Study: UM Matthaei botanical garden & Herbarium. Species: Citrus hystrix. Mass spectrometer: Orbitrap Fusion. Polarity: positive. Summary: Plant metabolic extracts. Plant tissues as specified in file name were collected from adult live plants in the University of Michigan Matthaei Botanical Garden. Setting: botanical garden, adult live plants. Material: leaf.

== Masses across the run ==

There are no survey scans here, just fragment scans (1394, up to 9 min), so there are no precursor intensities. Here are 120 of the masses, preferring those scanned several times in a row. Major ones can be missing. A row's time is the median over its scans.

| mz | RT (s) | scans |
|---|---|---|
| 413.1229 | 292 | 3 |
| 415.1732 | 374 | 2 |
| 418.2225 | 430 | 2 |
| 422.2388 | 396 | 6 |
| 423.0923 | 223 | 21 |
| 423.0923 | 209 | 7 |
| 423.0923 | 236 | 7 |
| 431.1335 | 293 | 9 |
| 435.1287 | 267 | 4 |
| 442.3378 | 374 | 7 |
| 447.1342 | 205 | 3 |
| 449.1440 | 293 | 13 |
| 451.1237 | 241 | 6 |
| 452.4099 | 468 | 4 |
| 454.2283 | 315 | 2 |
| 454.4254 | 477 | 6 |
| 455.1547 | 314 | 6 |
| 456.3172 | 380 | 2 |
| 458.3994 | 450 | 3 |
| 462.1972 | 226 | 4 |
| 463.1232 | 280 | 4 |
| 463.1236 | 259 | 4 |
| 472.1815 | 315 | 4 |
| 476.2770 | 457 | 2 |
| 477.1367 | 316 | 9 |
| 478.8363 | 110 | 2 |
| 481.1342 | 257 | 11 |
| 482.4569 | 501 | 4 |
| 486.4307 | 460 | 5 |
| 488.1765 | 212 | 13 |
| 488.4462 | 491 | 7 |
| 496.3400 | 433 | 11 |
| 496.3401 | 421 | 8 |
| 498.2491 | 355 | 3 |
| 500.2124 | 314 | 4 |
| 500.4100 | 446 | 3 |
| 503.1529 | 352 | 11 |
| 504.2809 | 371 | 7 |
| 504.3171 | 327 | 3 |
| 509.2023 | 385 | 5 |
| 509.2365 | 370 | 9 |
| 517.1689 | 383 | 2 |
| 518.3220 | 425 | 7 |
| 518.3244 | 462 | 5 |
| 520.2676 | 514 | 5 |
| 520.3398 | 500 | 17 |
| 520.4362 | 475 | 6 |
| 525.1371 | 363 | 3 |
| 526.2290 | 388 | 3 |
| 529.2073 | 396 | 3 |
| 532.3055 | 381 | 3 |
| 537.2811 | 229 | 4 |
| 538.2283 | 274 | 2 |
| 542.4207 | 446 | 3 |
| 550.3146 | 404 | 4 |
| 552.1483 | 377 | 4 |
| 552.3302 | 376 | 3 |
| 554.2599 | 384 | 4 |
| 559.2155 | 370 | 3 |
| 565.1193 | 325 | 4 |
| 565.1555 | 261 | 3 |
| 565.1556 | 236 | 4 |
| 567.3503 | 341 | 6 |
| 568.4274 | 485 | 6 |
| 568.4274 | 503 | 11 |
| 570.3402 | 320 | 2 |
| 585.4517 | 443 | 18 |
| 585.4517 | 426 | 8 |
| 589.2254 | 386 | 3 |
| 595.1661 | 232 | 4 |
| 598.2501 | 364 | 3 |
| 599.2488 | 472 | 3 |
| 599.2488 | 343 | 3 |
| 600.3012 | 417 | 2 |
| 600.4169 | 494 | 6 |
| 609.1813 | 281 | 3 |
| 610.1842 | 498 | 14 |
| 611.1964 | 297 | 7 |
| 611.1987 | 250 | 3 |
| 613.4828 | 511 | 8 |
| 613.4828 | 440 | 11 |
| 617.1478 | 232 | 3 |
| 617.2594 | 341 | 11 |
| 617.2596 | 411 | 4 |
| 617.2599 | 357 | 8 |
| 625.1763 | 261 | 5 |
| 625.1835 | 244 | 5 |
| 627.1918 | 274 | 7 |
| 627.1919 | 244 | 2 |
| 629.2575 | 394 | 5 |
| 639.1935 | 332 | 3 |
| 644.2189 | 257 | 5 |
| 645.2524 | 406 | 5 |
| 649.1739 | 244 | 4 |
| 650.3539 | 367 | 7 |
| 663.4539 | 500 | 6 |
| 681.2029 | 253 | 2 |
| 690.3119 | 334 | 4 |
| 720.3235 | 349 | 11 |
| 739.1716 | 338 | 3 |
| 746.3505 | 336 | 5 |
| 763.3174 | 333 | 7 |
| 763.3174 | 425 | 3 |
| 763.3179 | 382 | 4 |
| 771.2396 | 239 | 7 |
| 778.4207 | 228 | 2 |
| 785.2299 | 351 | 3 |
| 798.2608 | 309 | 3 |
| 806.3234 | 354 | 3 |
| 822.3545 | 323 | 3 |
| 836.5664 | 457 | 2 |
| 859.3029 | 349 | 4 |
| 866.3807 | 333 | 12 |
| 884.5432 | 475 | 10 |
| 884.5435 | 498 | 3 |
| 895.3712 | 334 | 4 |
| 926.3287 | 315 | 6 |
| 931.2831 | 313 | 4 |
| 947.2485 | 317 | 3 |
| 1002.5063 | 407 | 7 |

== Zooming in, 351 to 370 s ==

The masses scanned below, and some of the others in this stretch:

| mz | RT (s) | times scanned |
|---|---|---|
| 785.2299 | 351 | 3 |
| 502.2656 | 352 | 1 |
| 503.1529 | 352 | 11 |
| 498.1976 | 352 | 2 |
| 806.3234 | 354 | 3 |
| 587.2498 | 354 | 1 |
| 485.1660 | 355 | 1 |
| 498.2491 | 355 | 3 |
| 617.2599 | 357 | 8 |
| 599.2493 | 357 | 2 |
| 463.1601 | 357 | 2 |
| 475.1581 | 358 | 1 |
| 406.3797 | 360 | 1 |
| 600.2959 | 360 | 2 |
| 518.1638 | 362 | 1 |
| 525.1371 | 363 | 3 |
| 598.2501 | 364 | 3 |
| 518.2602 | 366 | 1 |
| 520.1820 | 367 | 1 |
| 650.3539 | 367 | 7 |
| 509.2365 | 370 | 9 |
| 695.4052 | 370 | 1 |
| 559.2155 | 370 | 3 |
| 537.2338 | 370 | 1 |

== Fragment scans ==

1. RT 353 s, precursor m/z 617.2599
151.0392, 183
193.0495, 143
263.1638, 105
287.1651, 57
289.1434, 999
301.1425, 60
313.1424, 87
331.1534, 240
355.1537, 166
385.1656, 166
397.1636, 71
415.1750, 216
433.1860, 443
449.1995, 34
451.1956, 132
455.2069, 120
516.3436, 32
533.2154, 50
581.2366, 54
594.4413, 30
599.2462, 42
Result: Ion C32H41O12+, likely [M+H]+ of C32H40O12; structure open.
Peak formulas, by exact mass: 151.0392 C8H7O3+; 193.0495 C10H9O4+; 263.1638 C16H23O3+; 287.1651 C18H23O3+; 289.1434 C17H21O4+; 331.1534 C19H23O5+; 355.1537 C21H23O5+; 385.1656 C22H25O6+; 397.1636 C23H25O6+; 415.1750 C23H27O7+; 433.1860 C23H29O8+; 451.1956 C23H31O9+; 455.2069 C26H31O7+; 581.2366 C32H37O10+ loss of 2 H2O

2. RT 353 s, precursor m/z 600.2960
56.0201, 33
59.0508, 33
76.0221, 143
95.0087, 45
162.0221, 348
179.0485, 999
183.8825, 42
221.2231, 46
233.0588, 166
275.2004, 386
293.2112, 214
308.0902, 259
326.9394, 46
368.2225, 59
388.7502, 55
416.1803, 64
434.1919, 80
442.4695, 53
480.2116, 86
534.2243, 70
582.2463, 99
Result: Ion formula probably C28H46N3O9S+.
Peak formulas, by exact mass: 76.0221 C2H6NS+; 162.0221 C5H8NO3S+; 233.0588 C8H13N2O4S+; 275.2004 C18H27O2+; 293.2112 C18H29O3+; 308.0902 C15H16O7+•; 434.1919 C21H28N3O7+

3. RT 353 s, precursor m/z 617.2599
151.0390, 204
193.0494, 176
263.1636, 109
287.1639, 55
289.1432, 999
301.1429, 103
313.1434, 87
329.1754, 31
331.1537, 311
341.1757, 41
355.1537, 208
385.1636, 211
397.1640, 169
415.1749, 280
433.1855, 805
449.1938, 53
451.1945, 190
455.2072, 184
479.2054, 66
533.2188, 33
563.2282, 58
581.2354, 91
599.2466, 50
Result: Ion C32H41O12+, likely [M+H]+ of C32H40O12; structure open.
Peak formulas, by exact mass: 151.0390 C8H7O3+; 193.0494 C10H9O4+; 263.1636 C16H23O3+; 287.1639 C18H23O3+; 289.1432 C17H21O4+; 301.1429 C18H21O4+; 313.1434 C19H21O4+; 331.1537 C19H23O5+; 341.1757 C21H25O4+; 355.1537 C21H23O5+; 385.1636 C22H25O6+; 397.1640 C23H25O6+; 415.1749 C23H27O7+; 433.1855 C23H29O8+; 455.2072 C26H31O7+; 479.2054 C28H31O7+; 563.2282 C32H35O9+ loss of 3 H2O

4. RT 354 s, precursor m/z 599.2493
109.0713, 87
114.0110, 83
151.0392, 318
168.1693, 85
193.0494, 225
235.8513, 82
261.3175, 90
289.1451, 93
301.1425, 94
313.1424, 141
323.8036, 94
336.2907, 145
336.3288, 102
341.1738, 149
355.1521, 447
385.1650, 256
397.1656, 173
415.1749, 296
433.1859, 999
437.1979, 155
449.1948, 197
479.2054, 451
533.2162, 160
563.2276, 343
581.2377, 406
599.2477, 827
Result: Appears at about the same time as scan 1, and the two masses fit one molecule, C32H40O12, as [M+H]+ there and [M+H-H2O]+ here. That would make the ion C32H39O11+.
Peak formulas, by exact mass: 151.0392 C8H7O3+; 193.0494 C10H9O4+; 385.1650 C22H25O6+; 397.1656 C23H25O6+; 415.1749 C23H27O7+; 433.1859 C23H29O8+; 449.1948 C27H29O6+; 479.2054 C28H31O7+; 533.2162 C31H33O8+; 563.2276 C32H35O9+ loss of 2 H2O; 581.2377 C32H37O10+ loss of H2O; 599.2477 precursor

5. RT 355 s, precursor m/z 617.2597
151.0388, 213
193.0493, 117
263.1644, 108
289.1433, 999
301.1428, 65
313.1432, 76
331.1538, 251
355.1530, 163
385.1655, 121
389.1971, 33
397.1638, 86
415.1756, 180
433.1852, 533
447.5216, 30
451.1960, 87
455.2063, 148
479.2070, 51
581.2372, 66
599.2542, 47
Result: Ion C32H41O12+, likely [M+H]+ of C32H40O12; structure open.
Peak formulas, by exact mass: 151.0388 C8H7O3+; 193.0493 C10H9O4+; 263.1644 C16H23O3+; 289.1433 C17H21O4+; 301.1428 C18H21O4+; 313.1432 C19H21O4+; 331.1538 C19H23O5+; 385.1655 C22H25O6+; 397.1638 C23H25O6+; 415.1756 C23H27O7+; 433.1852 C23H29O8+; 451.1960 C23H31O9+; 455.2063 C26H31O7+; 479.2070 C28H31O7+; 581.2372 C32H37O10+ loss of 2 H2O

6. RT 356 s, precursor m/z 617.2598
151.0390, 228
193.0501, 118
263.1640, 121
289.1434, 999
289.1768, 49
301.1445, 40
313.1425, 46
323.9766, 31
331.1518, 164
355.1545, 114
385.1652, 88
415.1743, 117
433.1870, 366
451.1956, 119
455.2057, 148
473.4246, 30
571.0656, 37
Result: Ion C32H41O12+, likely [M+H]+ of C32H40O12; structure open. Likely class: Flavonoids.
Peak formulas, by exact mass: 151.0390 C8H7O3+; 193.0501 C10H9O4+; 263.1640 C16H23O3+; 289.1434 C17H21O4+; 301.1445 C18H21O4+; 355.1545 C21H23O5+; 385.1652 C22H25O6+; 415.1743 C23H27O7+; 433.1870 C23H29O8+; 451.1956 C23H31O9+; 455.2057 C26H31O7+

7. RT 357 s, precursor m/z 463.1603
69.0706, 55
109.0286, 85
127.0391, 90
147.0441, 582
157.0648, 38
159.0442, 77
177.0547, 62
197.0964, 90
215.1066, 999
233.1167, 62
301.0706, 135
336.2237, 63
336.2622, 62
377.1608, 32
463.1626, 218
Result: Ion formula probably C23H27O10+.
Peak formulas, by exact mass: 69.0706 C5H9+; 109.0286 C6H5O2+; 127.0391 C6H7O3+; 147.0441 C9H7O2+; 159.0442 C10H7O2+; 177.0547 C10H9O3+; 197.0964 C14H13O+; 215.1066 C14H15O2+; 233.1167 C14H17O3+; 301.0706 C16H13O6+; 463.1626 precursor

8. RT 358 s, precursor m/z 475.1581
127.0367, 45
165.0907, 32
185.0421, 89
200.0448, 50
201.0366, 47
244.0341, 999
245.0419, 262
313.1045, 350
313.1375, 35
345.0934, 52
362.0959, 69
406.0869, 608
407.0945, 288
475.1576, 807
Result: Ion C22H28NaO10+, likely [M+Na]+ of C22H28O10; structure open. Likely class: Organooxygen compounds.
Structure candidates for C22H28O10 [M+Na]+, most likely first: 8% COc1cc2oc(C)cc(=O)c2c(OC2OC(CO)C(O)C(O)C2O)c1OCC=C(C)C; 4% CC(C)=CCOc1c(OC2OC(CO)C(O)C(O)C2O)c(CCC(=O)O)cc2ccoc12 (in silico); 88% none of these
Peak formulas, by exact mass: 127.0367 C4H8NaO3+; 185.0421 C6H10NaO5+; 201.0366 C6H10NaO6+; 244.0341 C11H9NaO5+•; 245.0419 C11H10NaO5+; 313.1045 C16H18NaO5+; 406.0869 C17H19NaO10+•; 407.0945 C17H20NaO10+ loss of C5H8; 475.1576 precursor

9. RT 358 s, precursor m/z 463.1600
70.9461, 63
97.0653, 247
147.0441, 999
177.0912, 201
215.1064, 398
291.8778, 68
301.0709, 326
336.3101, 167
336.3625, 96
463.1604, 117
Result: Ion formula probably C23H27O10+.
Peak formulas, by exact mass: 97.0653 C6H9O+; 147.0441 C9H7O2+; 177.0912 C11H13O2+; 215.1064 C14H15O2+; 301.0709 C16H13O6+; 463.1604 precursor

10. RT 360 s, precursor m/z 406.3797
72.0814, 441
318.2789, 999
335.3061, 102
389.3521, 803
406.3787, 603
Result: Probably FA 18:3 amide of spermidine, C25H47N3O, as [M+H]+.
Peak formulas, by exact mass: 72.0814 C4H10N+; 318.2789 C21H36NO+ loss of C4H12N2; 335.3061 C21H39N2O+ loss of C4H9N; 389.3521 C25H45N2O+ loss of NH3; 406.3787 precursor

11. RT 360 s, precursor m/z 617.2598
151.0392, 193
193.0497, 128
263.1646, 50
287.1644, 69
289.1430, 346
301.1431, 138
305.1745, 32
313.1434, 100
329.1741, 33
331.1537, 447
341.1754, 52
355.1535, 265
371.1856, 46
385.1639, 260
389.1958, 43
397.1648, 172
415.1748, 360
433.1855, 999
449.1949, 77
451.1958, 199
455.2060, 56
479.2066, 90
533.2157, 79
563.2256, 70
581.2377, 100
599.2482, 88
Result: Ion C32H41O12+, likely [M+H]+ of C32H40O12; structure open.
Peak formulas, by exact mass: 151.0392 C8H7O3+; 193.0497 C10H9O4+; 263.1646 C16H23O3+; 287.1644 C18H23O3+; 289.1430 C17H21O4+; 301.1431 C18H21O4+; 313.1434 C19H21O4+; 331.1537 C19H23O5+; 341.1754 C21H25O4+; 355.1535 C21H23O5+; 371.1856 C22H27O5+; 385.1639 C22H25O6+; 389.1958 C22H29O6+; 397.1648 C23H25O6+; 415.1748 C23H27O7+; 433.1855 C23H29O8+; 449.1949 C27H29O6+; 451.1958 C23H31O9+; 455.2060 C26H31O7+; 479.2066 C28H31O7+; 533.2157 C31H33O8+; 581.2377 C32H37O10+ loss of 2 H2O; 599.2482 C32H39O11+ loss of H2O

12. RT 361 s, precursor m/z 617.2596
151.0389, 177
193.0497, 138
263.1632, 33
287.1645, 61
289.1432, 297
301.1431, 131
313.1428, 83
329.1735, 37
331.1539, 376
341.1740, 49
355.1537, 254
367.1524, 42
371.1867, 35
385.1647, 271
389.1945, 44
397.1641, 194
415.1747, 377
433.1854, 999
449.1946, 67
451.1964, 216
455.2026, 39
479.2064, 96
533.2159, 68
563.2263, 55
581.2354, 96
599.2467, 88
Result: Ion C32H41O12+, likely [M+H]+ of C32H40O12; structure open.
Peak formulas, by exact mass: 151.0389 C8H7O3+; 193.0497 C10H9O4+; 287.1645 C18H23O3+; 289.1432 C17H21O4+; 301.1431 C18H21O4+; 313.1428 C19H21O4+; 331.1539 C19H23O5+; 341.1740 C21H25O4+; 355.1537 C21H23O5+; 385.1647 C22H25O6+; 397.1641 C23H25O6+; 415.1747 C23H27O7+; 433.1854 C23H29O8+; 451.1964 C23H31O9+; 479.2064 C28H31O7+; 533.2159 C31H33O8+; 563.2263 C32H35O9+ loss of 3 H2O

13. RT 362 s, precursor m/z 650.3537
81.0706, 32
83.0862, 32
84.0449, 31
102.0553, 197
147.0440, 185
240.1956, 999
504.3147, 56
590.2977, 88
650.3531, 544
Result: Formula candidates: C34H52NO11+, score 0.64. Under C34H52NO11+: fragment formulas: 590.2977 C31H44NO10+, 240.1956 C14H26NO2+, 147.0440 C9H7O2+.

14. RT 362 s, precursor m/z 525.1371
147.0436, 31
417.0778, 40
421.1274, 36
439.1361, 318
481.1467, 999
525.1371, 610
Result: Ion C25H26NaO11+, likely [M+Na]+ of C25H26O11; structure open.
Peak formulas, by exact mass: 439.1361 C22H24NaO8+ loss of C3H2O3; 481.1467 C24H26NaO9+ loss of CO2; 525.1371 precursor

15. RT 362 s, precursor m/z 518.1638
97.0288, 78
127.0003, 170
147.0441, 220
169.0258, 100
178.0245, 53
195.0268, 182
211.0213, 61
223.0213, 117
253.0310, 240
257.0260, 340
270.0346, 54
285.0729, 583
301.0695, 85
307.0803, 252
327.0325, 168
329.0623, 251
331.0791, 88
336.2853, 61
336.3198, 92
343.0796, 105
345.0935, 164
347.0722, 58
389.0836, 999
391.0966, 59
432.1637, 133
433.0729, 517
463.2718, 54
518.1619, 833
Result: Ion formula probably C23H29NNaO11+. Another ion of the same compound would help confirm this.
Peak formulas, by exact mass: 97.0288 C5H5O2+; 127.0003 C3H4NaO4+; 147.0441 C9H7O2+; 169.0258 C9H6NaO2+; 195.0268 C7H8NaO5+; 211.0213 C7H8NaO6+; 223.0213 C8H8NaO6+; 285.0729 C14H14NaO5+; 301.0695 C14H14NaO6+; 327.0325 C11H12NaO10+; 331.0791 C15H16NaO7+; 343.0796 C16H16NaO7+; 389.0836 C17H18NaO9+; 432.1637 C20H27NNaO8+ loss of C3H2O3; 518.1619 precursor

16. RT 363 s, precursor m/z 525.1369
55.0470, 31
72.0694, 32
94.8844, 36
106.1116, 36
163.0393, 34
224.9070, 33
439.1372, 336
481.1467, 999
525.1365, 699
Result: Ion C25H26NaO11+, likely [M+Na]+ of C25H26O11; structure open.
Peak formulas, by exact mass: 439.1372 C22H24NaO8+ loss of C3H2O3; 481.1467 C24H26NaO9+ loss of CO2; 525.1365 precursor

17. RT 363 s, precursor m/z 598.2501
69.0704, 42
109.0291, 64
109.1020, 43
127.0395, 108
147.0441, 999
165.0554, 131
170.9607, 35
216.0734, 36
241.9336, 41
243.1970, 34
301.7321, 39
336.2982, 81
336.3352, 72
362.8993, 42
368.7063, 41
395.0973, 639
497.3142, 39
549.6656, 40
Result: Ion C28H40NO13+, likely [M+NH4]+ of C28H36O13; structure open.
Peak formulas, by exact mass: 69.0704 C5H9+; 109.0291 C6H5O2+; 109.1020 C8H13+; 127.0395 C6H7O3+; 147.0441 C9H7O2+; 165.0554 C9H9O3+; 395.0973 C18H19O10+

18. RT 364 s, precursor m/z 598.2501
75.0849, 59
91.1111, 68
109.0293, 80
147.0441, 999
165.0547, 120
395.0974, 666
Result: Ion C28H40NO13+, likely [M+NH4]+ of C28H36O13; structure open.
Peak formulas, by exact mass: 109.0293 C6H5O2+; 147.0441 C9H7O2+; 165.0547 C9H9O3+; 395.0974 C18H19O10+

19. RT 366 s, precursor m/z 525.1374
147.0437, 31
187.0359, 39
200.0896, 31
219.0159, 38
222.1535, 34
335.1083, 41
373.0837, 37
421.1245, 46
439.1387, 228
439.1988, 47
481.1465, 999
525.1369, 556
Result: Ion C25H26NaO11+, likely [M+Na]+ of C25H26O11; structure open.
Peak formulas, by exact mass: 439.1387 C24H23O8+ loss of CH3NaO3; 481.1465 C24H26NaO9+ loss of CO2; 525.1369 precursor

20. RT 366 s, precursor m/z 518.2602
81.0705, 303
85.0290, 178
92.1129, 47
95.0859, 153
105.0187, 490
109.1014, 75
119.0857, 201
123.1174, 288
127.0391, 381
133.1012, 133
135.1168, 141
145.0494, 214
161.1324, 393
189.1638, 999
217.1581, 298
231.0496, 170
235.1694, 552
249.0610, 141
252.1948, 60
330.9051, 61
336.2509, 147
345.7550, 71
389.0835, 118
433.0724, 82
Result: Ion C24H40NO11+, likely [M+NH4]+ of C24H36O11; structure open.
Peak formulas, by exact mass: 81.0705 C6H9+; 85.0290 C4H5O2+; 95.0859 C7H11+; 105.0187 C3H5O4+; 109.1014 C8H13+; 119.0857 C9H11+; 123.1174 C9H15+; 127.0391 C6H7O3+; 133.1012 C10H13+; 135.1168 C10H15+; 145.0494 C6H9O4+; 161.1324 C12H17+; 189.1638 C14H21+; 217.1581 C15H21O+; 231.0496 C9H11O7+; 235.1694 C15H23O2+; 249.0610 C9H13O8+

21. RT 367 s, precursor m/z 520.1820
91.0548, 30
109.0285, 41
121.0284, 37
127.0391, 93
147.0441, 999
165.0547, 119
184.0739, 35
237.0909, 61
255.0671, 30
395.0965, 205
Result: Elutes with scan 14, and together they fit one molecule, C25H26O11, as [M+Na]+ there and [M+NH4]+ here. The ion is then C25H30NO11+.
Peak formulas, by exact mass: 109.0285 C6H5O2+; 127.0391 C6H7O3+; 147.0441 C9H7O2+; 165.0547 C9H9O3+; 237.0909 C16H13O2+; 395.0965 C18H19O10+

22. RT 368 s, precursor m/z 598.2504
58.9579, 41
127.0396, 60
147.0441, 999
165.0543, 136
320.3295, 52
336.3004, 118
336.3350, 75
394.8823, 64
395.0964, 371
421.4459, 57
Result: Ion C28H40NO13+, likely [M+NH4]+ of C28H36O13; structure open.
Peak formulas, by exact mass: 127.0396 C6H7O3+; 147.0441 C9H7O2+; 165.0543 C9H9O3+; 395.0964 C18H19O10+

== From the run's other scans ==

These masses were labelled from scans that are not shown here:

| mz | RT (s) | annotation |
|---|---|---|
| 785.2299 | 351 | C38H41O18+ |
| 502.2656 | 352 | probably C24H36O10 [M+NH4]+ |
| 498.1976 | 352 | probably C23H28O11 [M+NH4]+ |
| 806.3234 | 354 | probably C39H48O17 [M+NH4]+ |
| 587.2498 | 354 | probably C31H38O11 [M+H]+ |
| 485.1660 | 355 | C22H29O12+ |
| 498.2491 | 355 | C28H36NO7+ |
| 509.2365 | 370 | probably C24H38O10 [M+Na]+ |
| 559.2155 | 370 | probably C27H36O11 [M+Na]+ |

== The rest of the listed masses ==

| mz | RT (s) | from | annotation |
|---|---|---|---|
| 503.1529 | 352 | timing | probably [M+Na]+ of the molecule that gives 498.1976 (C23H28O11) |
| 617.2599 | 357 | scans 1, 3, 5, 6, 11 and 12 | probably C32H40O12 [M+H]+ |
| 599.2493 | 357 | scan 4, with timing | probably [M+H-H2O]+ of the molecule that gives 617.2599 (C32H40O12) |
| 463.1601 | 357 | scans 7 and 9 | tentatively C23H27O10+ |
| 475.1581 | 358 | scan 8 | probably C22H28O10 [M+Na]+ |
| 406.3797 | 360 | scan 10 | likely FA 18:3 amide of spermidine, C25H47N3O [M+H]+ |
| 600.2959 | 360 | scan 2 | tentatively C28H46N3O9S+ |
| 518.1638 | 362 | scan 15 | tentatively C23H29NNaO11+ |
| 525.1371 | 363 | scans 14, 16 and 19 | probably C25H26O11 [M+Na]+ |
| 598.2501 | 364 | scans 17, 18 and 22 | probably C28H36O13 [M+NH4]+ |
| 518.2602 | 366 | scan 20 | probably C24H36O11 [M+NH4]+ |
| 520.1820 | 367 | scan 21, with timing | probably [M+NH4]+ of the molecule that gives 525.1371 (C25H26O11) |
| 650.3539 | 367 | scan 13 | no label |
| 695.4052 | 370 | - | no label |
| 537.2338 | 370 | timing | probably [M+H]+ of the molecule that gives 559.2155 (C27H36O11) |

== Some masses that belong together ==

- At 352 s, 2 masses probably come from one molecule, C23H28O11: 498.1976 [M+NH4]+ and 503.1529 [M+Na]+.
- At 357 s, 2 masses probably come from one molecule, C32H40O12: 617.2599 [M+H]+ and 599.2493 [M+H-H2O]+.
- At 363 s, 2 masses probably come from one molecule, C25H26O11: 525.1371 [M+Na]+ and 520.1820 [M+NH4]+.
- At 370 s, 2 masses probably come from one molecule, C27H36O11: 559.2155 [M+Na]+ and 537.2338 [M+H]+.